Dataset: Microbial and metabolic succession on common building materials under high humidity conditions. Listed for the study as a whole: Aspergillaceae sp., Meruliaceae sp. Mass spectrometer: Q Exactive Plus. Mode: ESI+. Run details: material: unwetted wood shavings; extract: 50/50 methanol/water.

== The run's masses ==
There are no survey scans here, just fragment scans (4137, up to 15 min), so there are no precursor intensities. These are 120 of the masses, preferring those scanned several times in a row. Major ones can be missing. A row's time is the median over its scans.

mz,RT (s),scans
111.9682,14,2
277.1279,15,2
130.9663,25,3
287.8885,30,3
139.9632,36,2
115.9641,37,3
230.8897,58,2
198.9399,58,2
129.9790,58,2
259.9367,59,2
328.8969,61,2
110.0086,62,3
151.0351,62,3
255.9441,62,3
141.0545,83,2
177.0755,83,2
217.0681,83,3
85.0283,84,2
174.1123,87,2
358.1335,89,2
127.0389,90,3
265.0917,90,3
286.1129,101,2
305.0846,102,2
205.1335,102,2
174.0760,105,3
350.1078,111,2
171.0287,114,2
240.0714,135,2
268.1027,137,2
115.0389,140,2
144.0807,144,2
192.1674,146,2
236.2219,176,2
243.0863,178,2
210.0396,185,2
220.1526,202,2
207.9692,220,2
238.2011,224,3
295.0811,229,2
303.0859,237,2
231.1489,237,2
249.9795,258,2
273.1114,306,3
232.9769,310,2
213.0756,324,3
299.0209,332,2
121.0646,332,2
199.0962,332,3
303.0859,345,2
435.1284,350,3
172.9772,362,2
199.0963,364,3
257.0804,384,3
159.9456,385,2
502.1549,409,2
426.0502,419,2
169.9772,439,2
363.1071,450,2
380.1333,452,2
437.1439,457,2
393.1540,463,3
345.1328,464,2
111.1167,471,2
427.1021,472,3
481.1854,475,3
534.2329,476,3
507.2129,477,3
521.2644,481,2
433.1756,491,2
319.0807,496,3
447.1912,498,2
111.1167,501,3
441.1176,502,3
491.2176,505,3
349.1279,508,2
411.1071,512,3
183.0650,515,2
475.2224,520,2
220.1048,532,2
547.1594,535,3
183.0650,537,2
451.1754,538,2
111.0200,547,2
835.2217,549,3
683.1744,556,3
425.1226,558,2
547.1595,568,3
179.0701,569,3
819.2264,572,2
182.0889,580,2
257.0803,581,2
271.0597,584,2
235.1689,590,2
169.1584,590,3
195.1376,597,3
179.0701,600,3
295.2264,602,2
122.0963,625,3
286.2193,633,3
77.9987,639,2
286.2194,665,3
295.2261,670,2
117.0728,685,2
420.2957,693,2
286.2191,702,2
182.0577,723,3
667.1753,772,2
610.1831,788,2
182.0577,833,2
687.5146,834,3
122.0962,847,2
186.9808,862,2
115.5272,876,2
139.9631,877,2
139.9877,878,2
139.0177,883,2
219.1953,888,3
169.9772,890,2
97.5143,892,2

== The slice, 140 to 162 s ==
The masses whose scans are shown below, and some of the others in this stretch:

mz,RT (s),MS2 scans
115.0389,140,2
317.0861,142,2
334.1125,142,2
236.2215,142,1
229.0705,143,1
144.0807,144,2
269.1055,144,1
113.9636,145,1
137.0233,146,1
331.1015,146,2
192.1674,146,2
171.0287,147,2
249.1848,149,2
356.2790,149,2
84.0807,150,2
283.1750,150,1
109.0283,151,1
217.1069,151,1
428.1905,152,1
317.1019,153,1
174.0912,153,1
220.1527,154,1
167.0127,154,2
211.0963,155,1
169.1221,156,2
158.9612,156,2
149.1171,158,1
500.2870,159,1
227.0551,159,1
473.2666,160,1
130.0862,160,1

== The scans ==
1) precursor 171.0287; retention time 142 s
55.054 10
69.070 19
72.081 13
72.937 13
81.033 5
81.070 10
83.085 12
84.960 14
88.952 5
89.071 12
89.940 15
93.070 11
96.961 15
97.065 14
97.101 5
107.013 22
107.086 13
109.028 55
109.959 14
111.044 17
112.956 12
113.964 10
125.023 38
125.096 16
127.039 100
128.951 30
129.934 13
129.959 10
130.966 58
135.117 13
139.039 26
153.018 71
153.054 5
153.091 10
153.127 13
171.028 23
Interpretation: Tentatively Gallic acid, O=C(O)c1cc(O)c(O)c(O)c1 or a related isomer (C7H6O5, [M+H]+).

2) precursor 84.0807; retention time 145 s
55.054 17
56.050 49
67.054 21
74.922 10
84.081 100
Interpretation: The ion is C5H10N+. (p = 1.00).
Peaks:
- 55.054 = C4H7+ (loss of CH3N)
- 56.050 = C3H6N+ (loss of C2H4)
- 67.054 = C5H7+ (loss of NH3)
- 84.081 = C5H10N+ (precursor)
Ranked candidates:
- 13% Prolinol, OCC1CCCN1 as [M+H-H2O]+
- 10% piperidin-3-ol, OC1CCCNC1 as [M+H-H2O]+
- 5% Tetrahydropyridine, C1=CNCCC1 as [M+H]+
- 72% something else

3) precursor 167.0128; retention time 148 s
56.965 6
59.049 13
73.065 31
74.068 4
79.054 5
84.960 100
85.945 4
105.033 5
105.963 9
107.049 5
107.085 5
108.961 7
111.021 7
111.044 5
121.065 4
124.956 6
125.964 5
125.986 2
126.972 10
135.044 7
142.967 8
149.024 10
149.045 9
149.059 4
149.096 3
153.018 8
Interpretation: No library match. No formula scored well.

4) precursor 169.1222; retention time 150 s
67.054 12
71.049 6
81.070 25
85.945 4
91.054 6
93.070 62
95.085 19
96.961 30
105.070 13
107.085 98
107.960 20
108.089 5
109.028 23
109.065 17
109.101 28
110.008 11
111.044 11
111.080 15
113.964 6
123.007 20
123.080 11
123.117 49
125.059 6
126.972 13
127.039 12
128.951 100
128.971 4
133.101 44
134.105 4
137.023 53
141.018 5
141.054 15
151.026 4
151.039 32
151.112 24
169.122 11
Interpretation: C10H17O2+; most likely C10H16O2 as [M+H]+. No structure assigned. (p = 0.92).
Peaks:
- 67.054 = C5H7+
- 71.049 = C4H7O+ (loss of C6H10O)
- 81.070 = C6H9+ (loss of C4H8O2)
- 91.054 = C7H7+
- 93.070 = C7H9+ (loss of C3H8O2)
- 95.085 = C7H11+ (loss of C3H6O2)
- 105.070 = C8H9+
- 107.085 = C8H11+ (loss of C2H6O2)
- 109.065 = C7H9O+ (loss of C3H8O)
- 109.101 = C8H13+ (loss of C2H4O2)
- 111.044 = C6H7O2+ (loss of C4H10)
- 111.080 = C7H11O+ (loss of C3H6O)
- 123.080 = C8H11O+ (loss of C2H6O)
- 123.117 = C9H15+ (loss of CH2O2)
- 125.059 = C7H9O2+ (loss of C3H8)
- 133.101 = C10H13+ (loss of 2 H2O)
- 151.112 = C10H15O+ (loss of H2O)
- 169.122 = C10H17O2+ (precursor)

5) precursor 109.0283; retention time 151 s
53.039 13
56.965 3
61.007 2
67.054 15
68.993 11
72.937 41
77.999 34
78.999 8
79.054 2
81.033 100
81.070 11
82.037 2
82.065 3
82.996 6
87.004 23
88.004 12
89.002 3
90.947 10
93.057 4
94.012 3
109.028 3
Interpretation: The ion is C6H5O2+. Possibly formed in the source.

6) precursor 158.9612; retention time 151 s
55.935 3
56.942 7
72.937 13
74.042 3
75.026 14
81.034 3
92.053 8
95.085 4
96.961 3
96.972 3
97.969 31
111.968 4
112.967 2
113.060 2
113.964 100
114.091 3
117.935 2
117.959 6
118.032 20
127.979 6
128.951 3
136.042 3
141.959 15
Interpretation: Reads as inorganic or metal-containing ion. (p = 0.80)

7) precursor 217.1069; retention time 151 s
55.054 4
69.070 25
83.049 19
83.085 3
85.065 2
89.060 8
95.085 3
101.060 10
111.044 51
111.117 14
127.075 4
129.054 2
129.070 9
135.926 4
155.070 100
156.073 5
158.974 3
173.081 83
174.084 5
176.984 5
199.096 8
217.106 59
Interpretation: The ion is C10H17O5+. (p = 0.99).
Peaks:
- 55.054 = C4H7+
- 69.070 = C5H9+
- 83.049 = C5H7O+
- 89.060 = C4H9O2+
- 101.060 = C5H9O2+
- 111.044 = C6H7O2+
- 111.117 = C8H15+
- 127.075 = C7H11O2+ (loss of C3H6O3)
- 155.070 = C8H11O3+ (loss of C2H6O2)
- 173.081 = C8H13O4+ (loss of C2H4O)
- 199.096 = C10H15O4+ (loss of H2O)
- 217.106 = C10H17O5+ (precursor)

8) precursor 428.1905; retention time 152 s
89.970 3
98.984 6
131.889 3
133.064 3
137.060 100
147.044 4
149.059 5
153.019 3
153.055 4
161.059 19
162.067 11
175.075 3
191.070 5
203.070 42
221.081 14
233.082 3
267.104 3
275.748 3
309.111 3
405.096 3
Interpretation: C20H30NO9+; most likely C20H26O9 as [M+NH4]+. No structure assigned. (p = 0.98).
Peaks:
- 137.060 = C8H9O2+
- 149.059 = C9H9O2+
- 153.055 = C8H9O3+
- 161.059 = C10H9O2+
- 162.067 = C10H10O2+•
- 191.070 = C11H11O3+
- 203.070 = C12H11O3+
- 221.081 = C12H13O4+
Ranked candidates for C20H26O9 [M+NH4]+:
- 49% COc1cc(C(O)C(CO)Oc2ccc(C(O)C(O)CO)cc2OC)ccc1O
- 51% something else

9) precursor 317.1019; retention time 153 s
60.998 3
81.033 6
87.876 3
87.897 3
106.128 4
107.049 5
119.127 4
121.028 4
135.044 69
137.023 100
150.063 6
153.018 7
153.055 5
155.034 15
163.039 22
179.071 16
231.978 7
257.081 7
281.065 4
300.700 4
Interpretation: C17H17O6+; most likely C17H16O6 as [M+H]+. No structure assigned. (p = 0.87).
Peaks:
- 81.033 = C5H5O+
- 107.049 = C7H7O+
- 121.028 = C7H5O2+
- 135.044 = C8H7O2+
- 137.023 = C7H5O3+
- 153.018 = C7H5O4+
- 153.055 = C8H9O3+
- 155.034 = C7H7O4+
- 163.039 = C9H7O3+
- 179.071 = C10H11O3+
- 257.081 = C15H13O4+ (loss of C2H4O2)

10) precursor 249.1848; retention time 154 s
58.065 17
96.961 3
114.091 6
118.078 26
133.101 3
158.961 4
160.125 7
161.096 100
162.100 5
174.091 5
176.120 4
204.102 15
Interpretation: The ion is C16H25O2+. Possibly formed in the source. (p = 0.98).
Peaks:
- 118.078 = C9H10+•
- 161.096 = C11H13O+ (loss of C5H12O)

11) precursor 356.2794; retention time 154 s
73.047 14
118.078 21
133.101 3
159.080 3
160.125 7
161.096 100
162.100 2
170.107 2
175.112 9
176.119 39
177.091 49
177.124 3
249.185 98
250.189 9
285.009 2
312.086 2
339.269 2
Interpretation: Tentatively 1,4-bis(2-tert-butylperoxypropan-2-yl)benzene, CC(C)(C)OOC(C)(C)c1ccc(C(C)(C)OOC(C)(C)C)cc1 (C20H34O4, [M+NH4]+). (p = 0.57).
Peaks:
- 118.078 = C9H10+•
- 161.096 = C11H13O+
- 175.112 = C12H15O+
- 176.119 = C12H16O+•
- 177.091 = C11H13O2+
Ranked candidates for C20H34O4 [M+NH4]+:
- 57% 1,4-bis(2-tert-butylperoxypropan-2-yl)benzene, CC(C)(C)OOC(C)(C)c1ccc(C(C)(C)OOC(C)(C)C)cc1
- 43% something else

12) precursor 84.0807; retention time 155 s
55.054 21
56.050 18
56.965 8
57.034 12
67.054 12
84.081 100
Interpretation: The ion is C5H10N+. (p = 1.00).
Peaks:
- 55.054 = C4H7+ (loss of CH3N)
- 56.050 = C3H6N+ (loss of C2H4)
- 67.054 = C5H7+ (loss of NH3)
- 84.081 = C5H10N+ (precursor)

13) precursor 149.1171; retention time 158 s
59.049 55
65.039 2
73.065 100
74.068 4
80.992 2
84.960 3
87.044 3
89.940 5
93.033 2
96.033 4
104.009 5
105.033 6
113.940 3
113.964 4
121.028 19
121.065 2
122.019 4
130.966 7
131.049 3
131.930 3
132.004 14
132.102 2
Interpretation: C7H17O3+; most likely C7H16O3 as [M+H]+. No structure assigned. (p = 0.97). Likely class: Organooxygen compounds.
Peaks:
- 59.049 = C3H7O+ (loss of C4H10O2)
- 73.065 = C4H9O+ (loss of C3H8O2)

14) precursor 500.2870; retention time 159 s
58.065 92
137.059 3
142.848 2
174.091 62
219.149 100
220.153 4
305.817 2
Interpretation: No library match. No formula scored well. Small ions: 58.065 C3H8N+.

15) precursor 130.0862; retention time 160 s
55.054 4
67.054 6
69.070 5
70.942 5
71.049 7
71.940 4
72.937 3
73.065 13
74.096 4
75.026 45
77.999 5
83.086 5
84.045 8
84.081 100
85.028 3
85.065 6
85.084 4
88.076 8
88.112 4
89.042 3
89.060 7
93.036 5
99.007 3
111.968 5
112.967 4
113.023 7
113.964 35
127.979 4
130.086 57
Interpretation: C6H12NO2+; most likely C6H11NO2 as [M+H]+. No structure assigned. (p = 0.97).
Peaks:
- 67.054 = C5H7+ (loss of CH5NO2)
- 69.070 = C5H9+ (loss of CH3NO2)
- 71.049 = C4H7O+ (loss of C2H5NO)
- 73.065 = C4H9O+ (loss of C2H3NO)
- 74.096 = C4H12N+ (loss of C2O2)
- 84.045 = C4H6NO+ (loss of C2H6O)
- 84.081 = C5H10N+ (loss of CH2O2)
- 85.065 = C5H9O+ (loss of CH3NO)
- 88.076 = C4H10NO+ (loss of C2H2O)
- 89.060 = C4H9O2+ (loss of C2H3N)
- 130.086 = C6H12NO2+ (precursor)

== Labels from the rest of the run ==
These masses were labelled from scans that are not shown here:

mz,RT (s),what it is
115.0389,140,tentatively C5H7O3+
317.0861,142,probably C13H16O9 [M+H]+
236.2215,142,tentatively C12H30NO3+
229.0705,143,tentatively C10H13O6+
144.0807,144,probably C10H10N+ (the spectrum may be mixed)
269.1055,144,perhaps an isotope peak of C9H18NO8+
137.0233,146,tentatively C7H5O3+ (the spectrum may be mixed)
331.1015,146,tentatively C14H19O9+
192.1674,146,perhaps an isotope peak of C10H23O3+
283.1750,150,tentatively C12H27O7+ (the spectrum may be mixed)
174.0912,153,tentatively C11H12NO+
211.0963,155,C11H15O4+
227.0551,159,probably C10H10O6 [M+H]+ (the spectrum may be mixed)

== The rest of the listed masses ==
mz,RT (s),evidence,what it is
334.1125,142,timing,probably [M+NH4]+ of the molecule that gives 317.0861 (C13H16O9)
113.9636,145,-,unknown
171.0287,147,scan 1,"tentatively Gallic acid or an isomer, C7H6O5 [M+H]+"
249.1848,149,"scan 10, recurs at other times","C16H25O2+ (perhaps background, or a peak's tail)"
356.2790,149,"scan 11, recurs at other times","tentatively 1,4-bis(2-tert-butylperoxypropan-2-yl)benzene, C20H34O4 [M+NH4]+, usually a lab contaminant (perhaps background, or a peak's tail)"
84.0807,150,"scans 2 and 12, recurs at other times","C5H10N+ (perhaps background, or a peak's tail)"
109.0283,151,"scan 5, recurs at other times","probably C6H5O2+ (perhaps background, or a peak's tail)"
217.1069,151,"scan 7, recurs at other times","C10H17O5+ (perhaps background, or a peak's tail)"
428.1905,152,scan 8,probably C20H26O9 [M+NH4]+
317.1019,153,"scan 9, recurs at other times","probably C17H16O6 [M+H]+ (perhaps background, or a peak's tail)"
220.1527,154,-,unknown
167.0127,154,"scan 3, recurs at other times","unknown (perhaps background, or a peak's tail)"
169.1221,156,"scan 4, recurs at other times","probably C10H16O2 [M+H]+ (perhaps background, or a peak's tail)"
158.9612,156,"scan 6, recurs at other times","probably an inorganic or metal-containing ion (perhaps background, or a peak's tail)"
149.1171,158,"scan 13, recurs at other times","probably C7H16O3 [M+H]+ (perhaps background, or a peak's tail)"
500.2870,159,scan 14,unknown
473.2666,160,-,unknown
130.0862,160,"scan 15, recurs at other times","probably C6H11NO2 [M+H]+ (perhaps background, or a peak's tail)"

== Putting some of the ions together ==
- At 142 s, 2 masses probably come from one molecule, C13H16O9: 317.0861 [M+H]+ and 334.1125 [M+NH4]+.